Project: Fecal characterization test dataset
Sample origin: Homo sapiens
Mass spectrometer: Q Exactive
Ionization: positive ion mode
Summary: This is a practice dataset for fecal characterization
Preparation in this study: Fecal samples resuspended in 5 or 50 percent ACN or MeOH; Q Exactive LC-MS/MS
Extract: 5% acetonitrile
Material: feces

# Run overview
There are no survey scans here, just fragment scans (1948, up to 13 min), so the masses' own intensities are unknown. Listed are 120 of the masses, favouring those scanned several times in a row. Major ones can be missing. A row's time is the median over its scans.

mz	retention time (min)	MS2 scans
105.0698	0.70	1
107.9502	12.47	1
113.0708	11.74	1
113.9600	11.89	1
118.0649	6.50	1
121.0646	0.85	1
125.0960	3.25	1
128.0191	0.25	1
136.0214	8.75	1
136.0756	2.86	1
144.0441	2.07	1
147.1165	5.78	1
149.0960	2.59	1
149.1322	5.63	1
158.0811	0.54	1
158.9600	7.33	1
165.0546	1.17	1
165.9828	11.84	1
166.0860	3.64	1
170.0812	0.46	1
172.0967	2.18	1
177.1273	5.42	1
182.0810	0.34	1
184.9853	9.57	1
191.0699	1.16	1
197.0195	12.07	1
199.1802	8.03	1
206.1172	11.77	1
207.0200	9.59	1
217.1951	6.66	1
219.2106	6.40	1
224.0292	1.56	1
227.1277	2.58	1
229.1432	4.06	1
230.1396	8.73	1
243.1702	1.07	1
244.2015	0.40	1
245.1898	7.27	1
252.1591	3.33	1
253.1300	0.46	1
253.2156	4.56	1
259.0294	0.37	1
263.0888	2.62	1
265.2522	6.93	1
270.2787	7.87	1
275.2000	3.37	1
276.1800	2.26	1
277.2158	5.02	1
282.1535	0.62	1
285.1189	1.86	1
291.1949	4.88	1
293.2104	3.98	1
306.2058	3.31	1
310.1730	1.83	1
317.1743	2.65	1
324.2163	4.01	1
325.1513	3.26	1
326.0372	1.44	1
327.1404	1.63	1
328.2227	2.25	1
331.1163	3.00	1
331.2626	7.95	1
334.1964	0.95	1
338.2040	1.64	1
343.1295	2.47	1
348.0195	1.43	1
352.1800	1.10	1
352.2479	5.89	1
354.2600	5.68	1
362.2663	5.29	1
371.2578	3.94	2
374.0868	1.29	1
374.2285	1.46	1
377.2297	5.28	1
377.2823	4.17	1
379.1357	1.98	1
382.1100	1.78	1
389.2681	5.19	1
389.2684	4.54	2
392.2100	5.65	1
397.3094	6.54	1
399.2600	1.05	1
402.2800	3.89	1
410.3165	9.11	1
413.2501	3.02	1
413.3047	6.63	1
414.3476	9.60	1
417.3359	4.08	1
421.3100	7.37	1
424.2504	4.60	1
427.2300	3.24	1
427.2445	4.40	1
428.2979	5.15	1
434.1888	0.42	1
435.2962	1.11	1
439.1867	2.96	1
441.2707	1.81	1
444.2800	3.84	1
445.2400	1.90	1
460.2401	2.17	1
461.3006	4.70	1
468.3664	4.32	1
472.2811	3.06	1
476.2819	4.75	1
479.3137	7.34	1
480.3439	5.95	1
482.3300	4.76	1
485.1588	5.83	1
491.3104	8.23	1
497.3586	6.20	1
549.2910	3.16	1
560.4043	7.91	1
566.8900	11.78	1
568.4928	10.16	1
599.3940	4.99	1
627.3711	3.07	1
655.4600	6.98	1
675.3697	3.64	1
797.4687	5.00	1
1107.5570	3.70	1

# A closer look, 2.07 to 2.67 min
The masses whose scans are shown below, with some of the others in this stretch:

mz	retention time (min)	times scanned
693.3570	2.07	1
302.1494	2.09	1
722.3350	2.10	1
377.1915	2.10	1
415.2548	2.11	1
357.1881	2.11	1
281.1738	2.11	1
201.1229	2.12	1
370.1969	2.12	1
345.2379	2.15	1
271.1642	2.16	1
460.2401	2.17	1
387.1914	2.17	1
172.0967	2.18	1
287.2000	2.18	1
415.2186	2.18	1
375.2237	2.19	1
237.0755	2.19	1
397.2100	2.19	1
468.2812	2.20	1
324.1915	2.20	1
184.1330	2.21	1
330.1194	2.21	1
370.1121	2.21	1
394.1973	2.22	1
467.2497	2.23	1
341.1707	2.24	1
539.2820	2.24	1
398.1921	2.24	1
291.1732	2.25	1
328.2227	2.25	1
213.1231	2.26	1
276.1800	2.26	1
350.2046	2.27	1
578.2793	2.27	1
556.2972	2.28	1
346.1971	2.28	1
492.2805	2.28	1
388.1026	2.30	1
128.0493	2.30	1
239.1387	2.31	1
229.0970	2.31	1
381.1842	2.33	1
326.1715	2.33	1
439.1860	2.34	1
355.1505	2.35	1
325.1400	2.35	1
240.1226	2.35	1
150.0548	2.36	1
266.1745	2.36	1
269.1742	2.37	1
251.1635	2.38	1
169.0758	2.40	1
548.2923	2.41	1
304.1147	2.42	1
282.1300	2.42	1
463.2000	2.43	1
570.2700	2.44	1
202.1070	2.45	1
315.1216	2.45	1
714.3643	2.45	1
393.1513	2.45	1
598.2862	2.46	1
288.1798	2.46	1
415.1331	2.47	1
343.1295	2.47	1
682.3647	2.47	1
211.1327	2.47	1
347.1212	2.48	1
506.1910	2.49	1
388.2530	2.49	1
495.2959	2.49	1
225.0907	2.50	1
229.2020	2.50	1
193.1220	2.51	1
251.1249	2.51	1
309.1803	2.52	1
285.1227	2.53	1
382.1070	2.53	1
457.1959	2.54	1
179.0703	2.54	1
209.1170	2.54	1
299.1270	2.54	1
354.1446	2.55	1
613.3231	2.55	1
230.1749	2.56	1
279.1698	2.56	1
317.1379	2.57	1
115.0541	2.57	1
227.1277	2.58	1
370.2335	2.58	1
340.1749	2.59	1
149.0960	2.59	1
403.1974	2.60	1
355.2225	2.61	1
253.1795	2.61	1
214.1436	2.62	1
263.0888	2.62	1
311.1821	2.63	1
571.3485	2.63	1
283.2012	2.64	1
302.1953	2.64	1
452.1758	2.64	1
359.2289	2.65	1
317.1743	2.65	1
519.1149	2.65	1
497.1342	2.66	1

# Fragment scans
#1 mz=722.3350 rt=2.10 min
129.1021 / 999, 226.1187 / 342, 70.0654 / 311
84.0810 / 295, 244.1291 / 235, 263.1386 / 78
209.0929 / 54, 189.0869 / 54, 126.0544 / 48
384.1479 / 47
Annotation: Tentative composition C32H48N7O12+. Confidence 0.85.
Peak formulas, by exact mass: 263.1386 = C14H19N2O3+; 244.1291 = C10H18N3O4+; 226.1187 = C10H16N3O3+; 209.0929 = C10H13N2O3+; 189.0869 = C7H13N2O4+; 129.1021 = C6H13N2O+; 126.0544 = C6H8NO2+; 84.0810 = C5H10N+; 70.0654 = C4H8N+

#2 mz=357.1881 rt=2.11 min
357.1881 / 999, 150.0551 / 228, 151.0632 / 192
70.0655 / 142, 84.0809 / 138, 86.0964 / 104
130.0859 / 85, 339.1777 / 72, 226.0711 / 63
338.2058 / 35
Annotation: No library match. Formula: undetermined. Precursor loses H2O to 339.1777. By mass alone: 130.0859 C6H12NO2+, 86.0964 C5H12N+, 84.0809 C5H10N+, 70.0655 C4H8N+. Possible markers: 86.0964 (leucine or isoleucine immonium), 84.0809 (lysine or pipecolate immonium), 70.0655 (proline immonium).

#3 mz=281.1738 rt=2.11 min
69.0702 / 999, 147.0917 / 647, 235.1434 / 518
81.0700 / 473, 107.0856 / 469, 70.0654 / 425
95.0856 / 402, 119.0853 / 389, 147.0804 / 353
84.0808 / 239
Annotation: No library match. Formula: undetermined. By mass alone: 147.0917 C9H11N2+, 119.0853 C9H11+, 107.0856 C8H11+, 95.0856 C7H11+, 84.0808 C5H10N+, 81.0700 C6H9+, 70.0654 C4H8N+, 69.0702 C5H9+. Possible markers: 84.0808 (lysine or pipecolate immonium), 70.0654 (proline immonium).

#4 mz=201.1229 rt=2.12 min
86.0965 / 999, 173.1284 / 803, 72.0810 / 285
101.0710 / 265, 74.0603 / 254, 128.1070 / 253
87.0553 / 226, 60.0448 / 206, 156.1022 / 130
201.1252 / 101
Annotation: Composition C9H17N2O3+; not identified further. Confidence 1.00. Likely class: Carboxylic acids and derivatives.
Peak formulas, by exact mass: 201.1252 = C9H17N2O3+ precursor; 173.1284 = C8H17N2O2+ loss of CO; 156.1022 = C8H14NO2+ loss of CH3NO; 128.1070 = C7H14NO+ loss of C2H3NO2; 101.0710 = C4H9N2O+ loss of C5H8O2; 87.0553 = C3H7N2O+ loss of C6H10O2; 86.0965 = C5H12N+ loss of C4H5NO3; 74.0603 = C3H8NO+ loss of C6H9NO2; 72.0810 = C4H10N+ loss of C5H7NO3; 60.0448 = C2H6NO+ loss of C7H11NO2

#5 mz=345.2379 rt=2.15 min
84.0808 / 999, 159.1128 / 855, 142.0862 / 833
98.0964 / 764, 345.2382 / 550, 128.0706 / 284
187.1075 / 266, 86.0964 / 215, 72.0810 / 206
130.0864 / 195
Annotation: Tentative composition C17H33N2O5+. The call may need more than this one scan. Confidence 0.59.
Peak formulas, by exact mass: 345.2382 = C17H33N2O5+ precursor; 187.1075 = C8H15N2O3+ loss of C9H18O2; 159.1128 = C7H15N2O2+ loss of C10H18O3; 142.0862 = C7H12NO2+; 130.0864 = C6H12NO2+; 128.0706 = C6H10NO2+; 98.0964 = C6H12N+; 86.0964 = C5H12N+; 84.0808 = C5H10N+; 72.0810 = C4H10N+

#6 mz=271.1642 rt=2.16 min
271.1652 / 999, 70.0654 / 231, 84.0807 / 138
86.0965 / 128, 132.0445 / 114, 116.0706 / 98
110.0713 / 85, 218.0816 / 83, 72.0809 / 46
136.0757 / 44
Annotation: Tentative composition C13H23N2O4+. Confidence 0.80. Likely class: Carboxylic acids and derivatives.
Peak formulas, by exact mass: 271.1652 = C13H23N2O4+ precursor; 136.0757 = C8H10NO+ loss of C5H13NO3; 132.0445 = C8H6NO+; 116.0706 = C5H10NO2+ loss of C8H13NO2; 86.0965 = C5H12N+ loss of C8H11NO4; 84.0807 = C5H10N+ loss of C8H13NO4; 72.0809 = C4H10N+ loss of C9H13NO4; 70.0654 = C4H8N+

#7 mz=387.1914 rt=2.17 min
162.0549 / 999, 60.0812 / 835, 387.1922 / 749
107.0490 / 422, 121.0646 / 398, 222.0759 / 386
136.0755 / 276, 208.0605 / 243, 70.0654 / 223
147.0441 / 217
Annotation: Likely formula C21H27N2O5 ([M]+, ion C21H27N2O5+). Confidence 0.93. Likely class: Carboxylic acids and derivatives.
Chance of each structure for C21H27N2O5 [M]+: 0.22 C[N+](C)(C)C(Cc1ccc(O)cc1)C(=O)NC(Cc1ccc(O)cc1)C(=O)O (in silico); 0.78 something else
Peak formulas, by exact mass: 387.1922 = C21H27N2O5+ precursor; 222.0759 = C11H12NO4+ loss of C10H15NO; 208.0605 = C10H10NO4+ loss of C11H17NO; 162.0549 = C9H8NO2+; 147.0441 = C9H7O2+; 136.0755 = C8H10NO+; 121.0646 = C8H9O+; 107.0490 = C7H7O+; 70.0654 = C4H8N+; 60.0812 = C3H10N+

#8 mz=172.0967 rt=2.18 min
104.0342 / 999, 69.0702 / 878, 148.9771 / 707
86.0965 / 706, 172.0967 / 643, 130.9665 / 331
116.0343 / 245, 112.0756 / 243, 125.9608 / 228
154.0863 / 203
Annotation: Likely formula C8H13NO3 ([M+H]+, ion C8H14NO3+). Confidence 0.72.
Peak formulas, by exact mass: 172.0967 = C8H14NO3+ precursor; 154.0863 = C8H12NO2+ loss of H2O; 116.0343 = C4H6NO3+ loss of C4H8; 112.0756 = C6H10NO+ loss of C2H4O2; 104.0342 = C3H6NO3+ loss of C5H8; 86.0965 = C5H12N+ loss of C3H2O3; 69.0702 = C5H9+ loss of C3H5NO3

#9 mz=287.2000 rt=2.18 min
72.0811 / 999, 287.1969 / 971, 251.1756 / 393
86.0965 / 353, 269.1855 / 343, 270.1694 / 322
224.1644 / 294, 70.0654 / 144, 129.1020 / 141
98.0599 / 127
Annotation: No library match. Formula: undetermined. By mass alone: 86.0965 C5H12N+, 72.0811 C4H10N+, 70.0654 C4H8N+. Possible markers: 86.0965 (leucine or isoleucine immonium).

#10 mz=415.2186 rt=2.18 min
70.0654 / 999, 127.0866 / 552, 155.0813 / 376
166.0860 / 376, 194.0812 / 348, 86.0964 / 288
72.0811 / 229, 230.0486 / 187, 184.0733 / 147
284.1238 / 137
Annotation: Tentative composition C18H31N4O7+. Confidence 0.59.
Peak formulas, by exact mass: 284.1238 = C12H18N3O5+ loss of C6H13NO2; 194.0812 = C10H12NO3+; 166.0860 = C9H12NO2+; 155.0813 = C7H11N2O2+; 127.0866 = C6H11N2O+; 86.0964 = C5H12N+; 72.0811 = C4H10N+; 70.0654 = C4H8N+

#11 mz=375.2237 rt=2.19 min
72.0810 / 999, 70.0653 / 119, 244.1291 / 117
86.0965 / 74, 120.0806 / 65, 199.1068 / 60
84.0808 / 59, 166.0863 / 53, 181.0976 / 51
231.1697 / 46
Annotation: Likely formula C16H30N4O6 ([M+H]+, ion C16H31N4O6+). Confidence 0.87.
Peak formulas, by exact mass: 244.1291 = C10H18N3O4+ loss of C6H13NO2; 231.1697 = C11H23N2O3+ loss of C5H8N2O3; 199.1068 = C9H15N2O3+ loss of C7H16N2O3; 181.0976 = C9H13N2O2+ loss of C7H18N2O4; 166.0863 = C9H12NO2+; 120.0806 = C8H10N+; 86.0965 = C5H12N+; 84.0808 = C5H10N+; 72.0810 = C4H10N+; 70.0653 = C4H8N+

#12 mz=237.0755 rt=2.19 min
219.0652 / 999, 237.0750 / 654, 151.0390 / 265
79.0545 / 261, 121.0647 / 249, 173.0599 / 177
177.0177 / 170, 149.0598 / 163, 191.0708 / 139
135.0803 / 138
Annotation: Likely formula C12H12O5 ([M+H]+, ion C12H13O5+). Confidence 0.72.
Peak formulas, by exact mass: 237.0750 = C12H13O5+ precursor; 219.0652 = C12H11O4+ loss of H2O; 191.0708 = C11H11O3+ loss of CH2O2; 177.0177 = C9H5O4+ loss of C3H8O; 173.0599 = C11H9O2+ loss of CH2O2 + H2O; 151.0390 = C8H7O3+ loss of C4H6O2; 149.0598 = C9H9O2+ loss of C3H4O3; 135.0803 = C9H11O+ loss of C3H2O4; 121.0647 = C8H9O+ loss of C4H4O4; 79.0545 = C6H7+ loss of C6H6O5

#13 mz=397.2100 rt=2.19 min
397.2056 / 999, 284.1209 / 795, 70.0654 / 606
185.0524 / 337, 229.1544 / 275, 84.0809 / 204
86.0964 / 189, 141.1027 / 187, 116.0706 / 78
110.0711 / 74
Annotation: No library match. Formula: undetermined. By mass alone: 141.1027 C7H13N2O+, 116.0706 C5H10NO2+, 110.0711 C5H8N3+, 86.0964 C5H12N+, 84.0809 C5H10N+, 70.0654 C4H8N+. Possible markers: 86.0964 (leucine or isoleucine immonium), 84.0809 (lysine or pipecolate immonium), 70.0654 (proline immonium).

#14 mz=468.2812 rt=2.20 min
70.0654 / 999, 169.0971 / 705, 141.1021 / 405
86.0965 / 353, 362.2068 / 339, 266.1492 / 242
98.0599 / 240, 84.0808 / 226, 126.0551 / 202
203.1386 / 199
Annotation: Likely formula C22H37N5O6 ([M+H]+, ion C22H38N5O6+). Confidence 0.92. Likely class: Polypeptides.
Peak formulas, by exact mass: 362.2068 = C19H28N3O4+ loss of C3H10N2O2; 266.1492 = C13H20N3O3+; 203.1386 = C9H19N2O3+; 169.0971 = C8H13N2O2+; 141.1021 = C7H13N2O+; 126.0551 = C6H8NO2+; 98.0599 = C5H8NO+; 86.0965 = C5H12N+; 84.0808 = C5H10N+; 70.0654 = C4H8N+

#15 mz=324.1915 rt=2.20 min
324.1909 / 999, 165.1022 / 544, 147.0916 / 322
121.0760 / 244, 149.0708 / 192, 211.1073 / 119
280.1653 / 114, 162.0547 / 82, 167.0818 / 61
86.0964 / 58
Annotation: Composition C16H26N3O4+; not identified further. Confidence 0.95.
Peak formulas, by exact mass: 324.1909 = C16H26N3O4+ precursor; 280.1653 = C14H22N3O3+ loss of C2H4O; 211.1073 = C10H15N2O3+ loss of C6H11NO; 167.0818 = C8H11N2O2+ loss of C8H15NO2; 165.1022 = C9H13N2O+ loss of C7H13NO3; 162.0547 = C9H8NO2+ loss of C7H18N2O2; 149.0708 = C8H9N2O+ loss of C8H17NO3; 147.0916 = C9H11N2+ loss of C7H15NO4; 121.0760 = C7H9N2+; 86.0964 = C5H12N+

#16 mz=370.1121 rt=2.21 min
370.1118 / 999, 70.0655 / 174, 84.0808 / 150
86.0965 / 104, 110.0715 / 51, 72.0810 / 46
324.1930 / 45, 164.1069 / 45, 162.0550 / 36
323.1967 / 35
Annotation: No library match. Formula: undetermined. By mass alone: 164.1069 C10H14NO+, 110.0715 C5H8N3+, 86.0965 C5H12N+, 84.0808 C5H10N+, 72.0810 C4H10N+, 70.0655 C4H8N+. Possible markers: 110.0715 (histidine immonium), 86.0965 (leucine or isoleucine immonium), 84.0808 (lysine or pipecolate immonium).

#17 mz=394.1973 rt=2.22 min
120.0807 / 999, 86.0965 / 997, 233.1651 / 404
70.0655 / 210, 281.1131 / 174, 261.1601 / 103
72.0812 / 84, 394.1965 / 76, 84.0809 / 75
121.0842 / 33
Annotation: [M+H]+ of C19H27N3O6; a weak lead is Ile-Phe-Asp, CCC(C)C(N)C(=O)NC(Cc1ccccc1)C(=O)NC(CC(=O)O)C(=O)O or something close to it. Confidence 0.51. Likely class: Carboxylic acids and derivatives.
Peak formulas, by exact mass: 394.1965 = C19H28N3O6+ precursor; 281.1131 = C13H17N2O5+ loss of C6H11NO; 261.1601 = C15H21N2O2+ loss of C4H7NO4; 233.1651 = C14H21N2O+ loss of C5H7NO5; 120.0807 = C8H10N+; 86.0965 = C5H12N+; 84.0809 = C5H10N+; 72.0812 = C4H10N+; 70.0655 = C4H8N+

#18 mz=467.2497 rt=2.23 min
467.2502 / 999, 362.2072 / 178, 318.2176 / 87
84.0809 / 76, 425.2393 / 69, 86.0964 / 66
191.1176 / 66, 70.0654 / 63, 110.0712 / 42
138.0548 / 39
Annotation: Likely formula C22H34N4O7 ([M+H]+, ion C22H35N4O7+). Confidence 0.84. Likely class: Carboxylic acids and derivatives.
Chance of each structure for C22H34N4O7 [M+H]+: 0.13 CC(=O)NC(CCCCN=c1ccn(CCCCC(NC(C)=O)C(=O)O)c(C)c1O)C(=O)O; 0.87 something else
Peak formulas, by exact mass: 467.2502 = C22H35N4O7+ precursor; 425.2393 = C20H33N4O6+ loss of C2H2O; 362.2072 = C19H28N3O4+ loss of C3H7NO3; 318.2176 = C18H28N3O2+ loss of C4H7NO5; 191.1176 = C11H15N2O+; 138.0548 = C7H8NO2+; 110.0712 = C5H8N3+; 86.0964 = C5H12N+; 84.0809 = C5H10N+; 70.0654 = C4H8N+

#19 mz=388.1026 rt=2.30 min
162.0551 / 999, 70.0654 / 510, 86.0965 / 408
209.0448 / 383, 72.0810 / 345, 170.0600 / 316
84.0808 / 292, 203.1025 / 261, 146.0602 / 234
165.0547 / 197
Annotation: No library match. Formula: undetermined. By mass alone: 86.0965 C5H12N+, 84.0808 C5H10N+, 72.0810 C4H10N+, 70.0654 C4H8N+. Possible markers: 86.0965 (leucine or isoleucine immonium), 84.0808 (lysine or pipecolate immonium), 70.0654 (proline immonium).

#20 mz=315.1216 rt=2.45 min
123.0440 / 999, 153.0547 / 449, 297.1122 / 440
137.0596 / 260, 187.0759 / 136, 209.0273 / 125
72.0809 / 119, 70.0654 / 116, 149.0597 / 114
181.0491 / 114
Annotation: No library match. Tentative formulas, best first: C13H20ClN4O3+, score 0.14. Precursor loses H2O to 297.1122. By mass alone: 153.0547 C8H9O3+, 123.0440 C7H7O2+, 72.0809 C4H10N+, 70.0654 C4H8N+.

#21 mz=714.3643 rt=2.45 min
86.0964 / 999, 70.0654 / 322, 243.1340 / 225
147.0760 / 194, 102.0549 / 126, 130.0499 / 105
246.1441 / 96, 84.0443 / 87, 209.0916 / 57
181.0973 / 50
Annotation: Likely formula C31H51N7O12 ([M+H]+, ion C31H52N7O12+). Confidence 0.82. Likely class: Polypeptides.
Peak formulas, by exact mass: 246.1441 = C10H20N3O4+; 243.1340 = C11H19N2O4+; 209.0916 = C10H13N2O3+; 181.0973 = C9H13N2O2+; 147.0760 = C5H11N2O3+; 130.0499 = C5H8NO3+; 102.0549 = C4H8NO2+; 86.0964 = C5H12N+; 84.0443 = C4H6NO+; 70.0654 = C4H8N+

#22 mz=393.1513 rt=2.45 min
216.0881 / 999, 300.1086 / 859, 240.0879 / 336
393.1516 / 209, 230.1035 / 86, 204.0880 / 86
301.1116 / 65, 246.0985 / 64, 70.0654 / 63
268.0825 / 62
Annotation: Tentatively COC(=O)NC(C(=O)OC)C(O)Cc1c(C)nc2n(C)c3nc[nH]c3c(=O)n12 (C16H20N6O6, [M+H]+). Confidence 0.67.
Chance of each structure for C16H20N6O6 [M+H]+: 0.67 COC(=O)NC(C(=O)OC)C(O)Cc1c(C)nc2n(C)c3nc[nH]c3c(=O)n12; 0.03 COC(=O)NC(CC(O)c1c(C)nc2n(C)c3nc[nH]c3c(=O)n12)C(=O)OC (in silico); 0.30 something else
Peak formulas, by exact mass: 393.1516 = C16H21N6O6+ precursor; 300.1086 = C14H14N5O3+ loss of C2H7NO3; 246.0985 = C11H12N5O2+ loss of C5H9NO4; 240.0879 = C12H10N5O+ loss of C4H11NO5; 230.1035 = C11H12N5O+ loss of C5H9NO5; 216.0881 = C10H10N5O+ loss of C6H11NO5; 204.0880 = C9H10N5O+ loss of C7H11NO5; 70.0654 = C4H8N+

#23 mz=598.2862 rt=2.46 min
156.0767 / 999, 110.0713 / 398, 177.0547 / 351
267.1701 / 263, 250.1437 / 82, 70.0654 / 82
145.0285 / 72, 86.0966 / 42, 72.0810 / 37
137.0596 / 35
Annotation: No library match. Tentative formulas, best first: C30H40N5O8+, score 0.10. By mass alone: 156.0767 C6H10N3O2+, 110.0713 C5H8N3+, 70.0654 C4H8N+. Possible markers: 110.0713 (histidine immonium).

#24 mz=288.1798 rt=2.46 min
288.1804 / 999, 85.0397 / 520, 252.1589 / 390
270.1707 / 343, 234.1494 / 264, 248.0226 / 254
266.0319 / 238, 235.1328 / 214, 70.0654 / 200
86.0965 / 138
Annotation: Tentative composition C14H26NO5+. Confidence 0.70.
Peak formulas, by exact mass: 288.1804 = C14H26NO5+ precursor; 270.1707 = C14H24NO4+ loss of H2O; 252.1589 = C14H22NO3+ loss of 2 H2O; 235.1328 = C14H19O3+ loss of 2 H2O + NH3; 234.1494 = C14H20NO2+ loss of 3 H2O; 86.0965 = C5H12N+; 70.0654 = C4H8N+

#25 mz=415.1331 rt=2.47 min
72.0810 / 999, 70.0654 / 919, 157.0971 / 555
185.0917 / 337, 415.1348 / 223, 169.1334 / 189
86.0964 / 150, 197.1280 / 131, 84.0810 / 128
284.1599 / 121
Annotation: Elutes with scan 22, and together they fit one molecule, C16H20N6O6, as [M+H]+ there and [M+Na]+ here. Tentatively COC(=O)NC(C(=O)OC)C(O)Cc1c(C)nc2n(C)c3nc[nH]c3c(=O)n12 (C16H20N6O6, [M+Na]+). Another ion of the same compound would help confirm this. Confidence 0.61.
Peak formulas, by exact mass: 415.1348 = C16H20N6NaO6+ precursor; 197.1280 = C10H17N2O2+; 185.0917 = C8H13N2O3+; 169.1334 = C9H17N2O+; 157.0971 = C7H13N2O2+; 86.0964 = C5H12N+; 84.0810 = C5H10N+; 72.0810 = C4H10N+; 70.0654 = C4H8N+

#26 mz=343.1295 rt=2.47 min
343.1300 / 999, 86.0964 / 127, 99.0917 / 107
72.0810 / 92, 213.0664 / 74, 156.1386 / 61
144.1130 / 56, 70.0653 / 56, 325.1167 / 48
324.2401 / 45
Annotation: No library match. Tentative formulas, best first: C18H19N2O5+, score 0.19. By mass alone: 144.1130 C6H14N3O+, 99.0917 C5H11N2+, 86.0964 C5H12N+, 72.0810 C4H10N+, 70.0653 C4H8N+. Possible markers: 86.0964 (leucine or isoleucine immonium), 70.0653 (proline immonium).

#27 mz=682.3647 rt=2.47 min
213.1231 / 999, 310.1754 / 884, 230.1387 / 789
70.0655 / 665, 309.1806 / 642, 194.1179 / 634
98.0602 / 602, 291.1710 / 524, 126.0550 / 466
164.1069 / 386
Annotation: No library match. Formula: undetermined. By mass alone: 164.1069 C10H14NO+, 126.0550 C6H8NO2+, 98.0602 C5H8NO+, 70.0655 C4H8N+. Possible markers: 70.0655 (proline immonium).

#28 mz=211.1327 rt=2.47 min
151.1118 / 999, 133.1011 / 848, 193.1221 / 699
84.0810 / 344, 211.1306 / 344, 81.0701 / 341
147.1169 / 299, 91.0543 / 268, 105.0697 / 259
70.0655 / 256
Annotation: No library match. Formula: undetermined. Precursor loses H2O to 193.1221, C2H4O2 to 151.1118, CH2O2 + H2O to 147.1169. By mass alone: 151.1118 C10H15O+, 147.1169 C11H15+, 133.1011 C10H13+, 105.0697 C8H9+, 91.0543 C7H7+, 81.0701 C6H9+. Possible markers: 91.0543 (benzyl or tropylium).

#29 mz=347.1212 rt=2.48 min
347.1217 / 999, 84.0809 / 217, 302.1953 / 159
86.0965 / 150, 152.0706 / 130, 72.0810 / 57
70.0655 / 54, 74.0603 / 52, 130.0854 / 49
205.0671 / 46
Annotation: [M+Na]+ of C15H20N2O6, probably Quinoxalinedione + 2Methyl +, Cc1cc2[nH]c(=O)c(=O)n(CC(O)C(O)C(O)CO)c2cc1C. Confidence 0.76. Likely class: Diazanaphthalenes. Another ion of the same compound would help confirm this.
Peak formulas, by exact mass: 347.1217 = C15H20N2NaO6+ precursor; 152.0706 = C8H10NO2+ loss of C7H10NNaO4; 130.0854 = C6H12NO2+; 86.0965 = C5H12N+; 84.0809 = C5H10N+; 74.0603 = C3H8NO+; 72.0810 = C4H10N+; 70.0655 = C4H8N+

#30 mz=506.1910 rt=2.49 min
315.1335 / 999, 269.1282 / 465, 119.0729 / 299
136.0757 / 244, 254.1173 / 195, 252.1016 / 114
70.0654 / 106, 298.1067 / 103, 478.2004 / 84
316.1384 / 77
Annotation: Tentative composition C27H28N3O7+. Confidence 0.76.
Chance of each structure for C27H27N3O7 [M+H]+: 0.12 NC1Cc2ccc(O)c(c2)Oc2ccc(cc2)CC(C(=O)O)NC(=O)C(Cc2ccc(O)cc2)NC1=O (in silico); 0.88 something else
Peak formulas, by exact mass: 315.1335 = C17H19N2O4+ loss of C10H9NO3; 298.1067 = C17H16NO4+; 269.1282 = C16H17N2O2+; 254.1173 = C16H16NO2+; 252.1016 = C16H14NO2+; 136.0757 = C8H10NO+; 119.0729 = C8H9N+•; 70.0654 = C4H8N+

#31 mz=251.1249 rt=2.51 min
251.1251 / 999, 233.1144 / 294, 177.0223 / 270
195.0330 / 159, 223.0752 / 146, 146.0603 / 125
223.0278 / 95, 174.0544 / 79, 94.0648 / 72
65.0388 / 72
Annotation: Tentative composition C12H20NaO4+.

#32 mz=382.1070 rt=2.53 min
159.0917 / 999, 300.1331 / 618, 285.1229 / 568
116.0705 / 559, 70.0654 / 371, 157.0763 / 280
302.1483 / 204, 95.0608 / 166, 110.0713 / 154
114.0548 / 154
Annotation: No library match. Tentative formulas, best first: C16H20N3O6S+, score 0.11. By mass alone: 159.0917 C10H11N2+, 157.0763 C10H9N2+, 116.0705 C5H10NO2+, 114.0548 C5H8NO2+, 110.0713 C5H8N3+, 95.0608 C5H7N2+, 70.0654 C4H8N+. Possible markers: 159.0917 (tryptophan immonium), 110.0713 (histidine immonium), 70.0654 (proline immonium).

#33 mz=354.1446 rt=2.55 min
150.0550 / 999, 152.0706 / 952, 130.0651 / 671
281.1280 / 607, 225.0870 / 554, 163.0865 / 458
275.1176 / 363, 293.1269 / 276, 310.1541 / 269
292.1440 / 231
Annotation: Likely formula C19H19N3O4 ([M+H]+, ion C19H20N3O4+). Confidence 0.87.
Chance of each structure for C19H19N3O4 [M+H]+: 0.46 Cc1ncc(CO)c(C2NC(C(=O)O)Cc3c2[nH]c2ccccc32)c1O; 0.09 Cc1ncc(CO)c(C=NC(Cc2c[nH]c3ccccc23)C(=O)O)c1O; 0.03 O=C(O)C1=CC(=CC=NC(Cc2c[nH]c3ccccc23)C(=O)O)CCN1; 0.42 something else
Peak formulas, by exact mass: 310.1541 = C18H20N3O2+ loss of CO2; 292.1440 = C18H18N3O+ loss of CH2O3; 281.1280 = C17H17N2O2+ loss of C2H3NO2; 275.1176 = C18H15N2O+ loss of CH5NO3; 225.0870 = C10H13N2O4+ loss of C9H7N; 163.0865 = C9H11N2O+ loss of C10H9NO3; 152.0706 = C8H10NO2+; 150.0550 = C8H8NO2+; 130.0651 = C9H8N+

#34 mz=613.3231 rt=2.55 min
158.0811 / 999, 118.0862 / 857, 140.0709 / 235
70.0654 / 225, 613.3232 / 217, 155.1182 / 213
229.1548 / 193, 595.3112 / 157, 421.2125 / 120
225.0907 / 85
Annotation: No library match. Tentative formulas, best first: C32H45N4O8+, score 0.27. By mass alone: 158.0811 C7H12NO3+, 155.1182 C8H15N2O+, 140.0709 C7H10NO2+, 118.0862 C5H12NO2+, 70.0654 C4H8N+. Possible markers: 70.0654 (proline immonium).

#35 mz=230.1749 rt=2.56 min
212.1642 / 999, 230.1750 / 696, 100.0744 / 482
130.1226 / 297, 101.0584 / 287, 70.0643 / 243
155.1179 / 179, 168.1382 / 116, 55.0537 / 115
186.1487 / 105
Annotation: Tentative composition C12H24NO3+. The call may need more than this one scan. Confidence 0.84.
Peak formulas, by exact mass: 230.1750 = C12H24NO3+ precursor; 212.1642 = C12H22NO2+ loss of H2O; 186.1487 = C10H20NO2+ loss of C2H4O; 168.1382 = C10H18NO+ loss of C2H6O2; 130.1226 = C7H16NO+ loss of C5H8O2; 70.0643 = C4H8N+ loss of C8H16O3; 55.0537 = C4H7+ loss of C8H17NO3

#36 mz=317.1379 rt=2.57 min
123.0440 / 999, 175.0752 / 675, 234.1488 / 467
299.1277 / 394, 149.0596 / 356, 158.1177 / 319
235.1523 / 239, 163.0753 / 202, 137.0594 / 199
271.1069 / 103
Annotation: Composition C18H21O5+; not identified further. This scan alone may not settle the call. Confidence 0.98.
Peak formulas, by exact mass: 299.1277 = C18H19O4+ loss of H2O; 175.0752 = C11H11O2+ loss of C7H10O3; 163.0753 = C10H11O2+ loss of C8H10O3; 149.0596 = C9H9O2+ loss of C9H12O3; 137.0594 = C8H9O2+ loss of C10H12O3; 123.0440 = C7H7O2+ loss of C11H14O3

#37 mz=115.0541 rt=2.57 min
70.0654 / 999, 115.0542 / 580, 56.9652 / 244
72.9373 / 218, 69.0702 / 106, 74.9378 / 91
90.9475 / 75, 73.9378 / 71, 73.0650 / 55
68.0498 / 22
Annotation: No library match. Formula: undetermined.

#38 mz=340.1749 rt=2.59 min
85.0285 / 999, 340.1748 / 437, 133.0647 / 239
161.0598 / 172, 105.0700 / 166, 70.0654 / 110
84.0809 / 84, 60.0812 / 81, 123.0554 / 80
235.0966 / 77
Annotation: A weak lead: CAR 10:4;O2, C17H25NO6, [M+H]+. Confidence 0.52.
Peak formulas, by exact mass: 340.1748 = C17H26NO6+ precursor; 235.0966 = C13H15O4+ loss of C4H11NO2; 161.0598 = C10H9O2+ loss of C7H17NO4; 133.0647 = C9H9O+; 105.0700 = C8H9+; 85.0285 = C4H5O2+; 84.0809 = C5H10N+; 70.0654 = C4H8N+; 60.0812 = C3H10N+

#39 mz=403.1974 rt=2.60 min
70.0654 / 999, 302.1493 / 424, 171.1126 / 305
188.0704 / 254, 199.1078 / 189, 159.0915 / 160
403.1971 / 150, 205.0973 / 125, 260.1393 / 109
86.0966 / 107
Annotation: [M+H]+ of C20H26N4O5; a weak lead is CC(O)C(N)C(=O)NC(Cc1c[nH]c2ccccc12)C(=O)N1CCCC1C(=O)O or something close to it. Confidence 0.52. Likely class: Carboxylic acids and derivatives.
Chance of each structure for C20H26N4O5 [M+H]+: 0.35 CC(O)C(N)C(=O)NC(Cc1c[nH]c2ccccc12)C(=O)N1CCCC1C(=O)O; 0.04 CC(O)C(N)C(=O)N1CCCC1C(=O)NC(Cc1c[nH]c2ccccc12)C(=O)O; 0.61 something else
Peak formulas, by exact mass: 403.1971 = C20H27N4O5+ precursor; 302.1493 = C16H20N3O3+ loss of C4H7NO2; 260.1393 = C14H18N3O2+ loss of C6H9NO3; 205.0973 = C11H13N2O2+ loss of C9H14N2O3; 199.1078 = C9H15N2O3+; 188.0704 = C11H10NO2+; 171.1126 = C8H15N2O2+; 159.0915 = C10H11N2+; 86.0966 = C5H12N+; 70.0654 = C4H8N+

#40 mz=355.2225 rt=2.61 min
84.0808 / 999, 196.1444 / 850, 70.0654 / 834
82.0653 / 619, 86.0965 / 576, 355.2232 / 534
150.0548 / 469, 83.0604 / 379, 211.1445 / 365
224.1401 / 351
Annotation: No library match. Formula: undetermined. By mass alone: 86.0965 C5H12N+, 84.0808 C5H10N+, 83.0604 C4H7N2+, 82.0653 C5H8N+, 70.0654 C4H8N+. Possible markers: 86.0965 (leucine or isoleucine immonium), 84.0808 (lysine or pipecolate immonium), 70.0654 (proline immonium).

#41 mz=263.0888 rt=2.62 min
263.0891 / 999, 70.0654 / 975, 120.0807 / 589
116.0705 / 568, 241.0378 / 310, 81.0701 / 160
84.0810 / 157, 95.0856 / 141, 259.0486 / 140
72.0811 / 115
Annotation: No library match. Formula: undetermined. By mass alone: 120.0807 C8H10N+, 116.0705 C5H10NO2+, 95.0856 C7H11+, 84.0810 C5H10N+, 81.0701 C6H9+, 72.0811 C4H10N+, 70.0654 C4H8N+. Possible markers: 120.0807 (phenylalanine immonium), 84.0810 (lysine or pipecolate immonium), 70.0654 (proline immonium).

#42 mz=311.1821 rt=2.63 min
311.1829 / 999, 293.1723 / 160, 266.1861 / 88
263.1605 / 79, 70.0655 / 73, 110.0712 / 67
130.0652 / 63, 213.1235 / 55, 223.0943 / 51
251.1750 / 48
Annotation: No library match. Formula: undetermined. Precursor loses H2O to 293.1723. By mass alone: 110.0712 C5H8N3+, 70.0655 C4H8N+. Possible markers: 110.0712 (histidine immonium), 70.0655 (proline immonium).

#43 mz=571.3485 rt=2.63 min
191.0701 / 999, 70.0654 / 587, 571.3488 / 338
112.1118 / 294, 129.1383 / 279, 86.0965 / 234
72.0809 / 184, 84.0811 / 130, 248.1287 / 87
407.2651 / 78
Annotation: Likely formula C31H46N4O6 ([M+H]+, ion C31H47N4O6+). Confidence 0.77.
Peak formulas, by exact mass: 571.3488 = C31H47N4O6+ precursor; 407.2651 = C21H35N4O4+ loss of C10H12O2; 248.1287 = C14H18NO3+; 191.0701 = C11H11O3+; 129.1383 = C7H17N2+; 112.1118 = C7H14N+; 86.0965 = C5H12N+; 84.0811 = C5H10N+; 72.0809 = C4H10N+; 70.0654 = C4H8N+

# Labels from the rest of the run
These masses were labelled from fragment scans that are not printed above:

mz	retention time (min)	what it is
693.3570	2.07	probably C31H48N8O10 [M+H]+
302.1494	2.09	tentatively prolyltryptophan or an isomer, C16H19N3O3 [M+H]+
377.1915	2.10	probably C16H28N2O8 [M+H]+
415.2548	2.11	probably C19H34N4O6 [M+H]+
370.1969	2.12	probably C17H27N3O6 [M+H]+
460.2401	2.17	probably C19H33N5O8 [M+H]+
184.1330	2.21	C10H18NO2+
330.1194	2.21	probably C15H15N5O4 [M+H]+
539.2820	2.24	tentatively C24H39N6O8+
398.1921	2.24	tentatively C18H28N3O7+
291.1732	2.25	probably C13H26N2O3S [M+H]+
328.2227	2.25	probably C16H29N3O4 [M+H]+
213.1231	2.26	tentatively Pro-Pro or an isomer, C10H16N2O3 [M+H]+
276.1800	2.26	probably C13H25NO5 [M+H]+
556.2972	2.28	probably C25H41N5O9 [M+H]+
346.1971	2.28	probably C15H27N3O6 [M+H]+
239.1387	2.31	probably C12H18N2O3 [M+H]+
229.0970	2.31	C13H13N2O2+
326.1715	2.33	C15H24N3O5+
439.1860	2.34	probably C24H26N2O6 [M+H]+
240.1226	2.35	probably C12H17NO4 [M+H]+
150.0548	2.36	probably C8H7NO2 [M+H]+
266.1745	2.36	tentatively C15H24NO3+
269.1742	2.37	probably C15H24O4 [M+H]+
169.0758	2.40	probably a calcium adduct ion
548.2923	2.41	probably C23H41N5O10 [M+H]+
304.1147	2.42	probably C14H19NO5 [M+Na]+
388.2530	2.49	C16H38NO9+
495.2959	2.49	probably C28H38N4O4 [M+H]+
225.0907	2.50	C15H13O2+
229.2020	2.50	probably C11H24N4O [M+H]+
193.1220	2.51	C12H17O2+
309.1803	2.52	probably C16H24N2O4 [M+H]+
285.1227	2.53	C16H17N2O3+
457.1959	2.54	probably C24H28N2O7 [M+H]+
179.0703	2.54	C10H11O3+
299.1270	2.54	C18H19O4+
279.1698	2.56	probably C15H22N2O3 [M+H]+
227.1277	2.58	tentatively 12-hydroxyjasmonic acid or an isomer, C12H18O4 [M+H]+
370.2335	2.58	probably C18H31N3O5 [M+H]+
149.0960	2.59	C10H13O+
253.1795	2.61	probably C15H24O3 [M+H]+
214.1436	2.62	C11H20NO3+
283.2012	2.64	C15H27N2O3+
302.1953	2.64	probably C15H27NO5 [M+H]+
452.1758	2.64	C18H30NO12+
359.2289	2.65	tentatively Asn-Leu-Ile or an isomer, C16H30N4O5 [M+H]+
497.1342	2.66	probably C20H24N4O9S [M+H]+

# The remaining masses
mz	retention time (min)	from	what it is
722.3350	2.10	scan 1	tentatively C32H48N7O12+
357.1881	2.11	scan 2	not assigned
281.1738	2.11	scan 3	not assigned
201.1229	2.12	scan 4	C9H17N2O3+
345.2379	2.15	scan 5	tentatively C17H33N2O5+
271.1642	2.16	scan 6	tentatively C13H23N2O4+
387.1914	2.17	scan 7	probably C21H27N2O5 [M]+
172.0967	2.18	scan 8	probably C8H13NO3 [M+H]+
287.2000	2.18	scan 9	not assigned
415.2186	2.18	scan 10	tentatively C18H31N4O7+
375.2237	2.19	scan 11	probably C16H30N4O6 [M+H]+
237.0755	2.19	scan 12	probably C12H12O5 [M+H]+
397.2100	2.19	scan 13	not assigned
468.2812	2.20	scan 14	probably C22H37N5O6 [M+H]+
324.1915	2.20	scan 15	C16H26N3O4+
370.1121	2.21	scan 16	not assigned
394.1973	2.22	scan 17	tentatively Ile-Phe-Asp or an isomer, C19H27N3O6 [M+H]+
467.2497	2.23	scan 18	probably C22H34N4O7 [M+H]+
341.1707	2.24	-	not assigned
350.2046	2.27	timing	probably [M+Na]+ of the molecule that gives 328.2227 (C16H29N3O4)
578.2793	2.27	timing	probably [M+Na]+ of the molecule that gives 556.2972 (C25H41N5O9)
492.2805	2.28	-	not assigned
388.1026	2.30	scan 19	not assigned
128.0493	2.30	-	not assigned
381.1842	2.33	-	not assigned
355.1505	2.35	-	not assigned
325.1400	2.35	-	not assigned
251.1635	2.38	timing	probably [M+H-H2O]+ of the molecule that gives 269.1742 (C15H24O4)
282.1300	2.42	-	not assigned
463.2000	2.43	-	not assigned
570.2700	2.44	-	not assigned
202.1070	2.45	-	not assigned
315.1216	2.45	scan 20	not assigned
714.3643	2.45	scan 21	probably C31H51N7O12 [M+H]+
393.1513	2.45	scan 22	tentatively COC(=O)NC(C(=O)OC)C(O)Cc1c(C)nc2n(C)c3nc[nH]c3c(=O)n12, C16H20N6O6 [M+H]+
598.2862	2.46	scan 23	not assigned
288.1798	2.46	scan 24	tentatively C14H26NO5+
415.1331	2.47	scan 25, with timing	probably [M+Na]+ of the molecule that gives 393.1513 (C16H20N6O6)
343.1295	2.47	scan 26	not assigned
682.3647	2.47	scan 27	not assigned
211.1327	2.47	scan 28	not assigned
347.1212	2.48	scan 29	likely Quinoxalinedione + 2Methyl +, C15H20N2O6 [M+Na]+
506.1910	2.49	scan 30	tentatively C27H28N3O7+
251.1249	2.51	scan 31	tentatively C12H20NaO4+
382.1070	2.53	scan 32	not assigned
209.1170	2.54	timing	probably [M+H-H2O]+ of the molecule that gives 227.1277 (tentatively 12-hydroxyjasmonic acid or an isomer)
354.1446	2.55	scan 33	probably C19H19N3O4 [M+H]+
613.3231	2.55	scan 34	not assigned
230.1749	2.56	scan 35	tentatively C12H24NO3+
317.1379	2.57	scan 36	probably C18H21O5+
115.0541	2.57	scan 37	not assigned
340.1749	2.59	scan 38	tentatively CAR 10:4;O2, C17H25NO6 [M+H]+
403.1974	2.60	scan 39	tentatively CC(O)C(N)C(=O)NC(Cc1c[nH]c2ccccc12)C(=O)N1CCCC1C(=O)O or an isomer, C20H26N4O5 [M+H]+
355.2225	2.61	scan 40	not assigned
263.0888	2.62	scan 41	not assigned
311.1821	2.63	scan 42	not assigned
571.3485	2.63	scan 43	probably C31H46N4O6 [M+H]+
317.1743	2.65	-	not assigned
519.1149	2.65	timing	probably [M+Na]+ of the molecule that gives 497.1342 (C20H24N4O9S)

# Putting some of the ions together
- At 2.25 min, 2 masses probably come from one molecule, C16H29N3O4: 328.2227 [M+H]+ and 350.2046 [M+Na]+.
- At 2.28 min, 2 masses probably come from one molecule, C25H41N5O9: 556.2972 [M+H]+ and 578.2793 [M+Na]+.
- At 2.37 min, 2 masses probably come from one molecule, C15H24O4: 269.1742 [M+H]+ and 251.1635 [M+H-H2O]+.
- At 2.45 min, 2 masses probably come from one molecule, tentatively COC(=O)NC(C(=O)OC)C(O)Cc1c(C)nc2n(C)c3nc[nH]c3c(=O)n12 (C16H20N6O6): 393.1513 [M+H]+ and 415.1331 [M+Na]+.
- At 2.58 min, 2 masses probably come from one molecule, tentatively 12-hydroxyjasmonic acid or an isomer (C12H18O4): 227.1277 [M+H]+ and 209.1170 [M+H-H2O]+.
- At 2.66 min, 2 masses probably come from one molecule, C20H24N4O9S: 497.1342 [M+H]+ and 519.1149 [M+Na]+.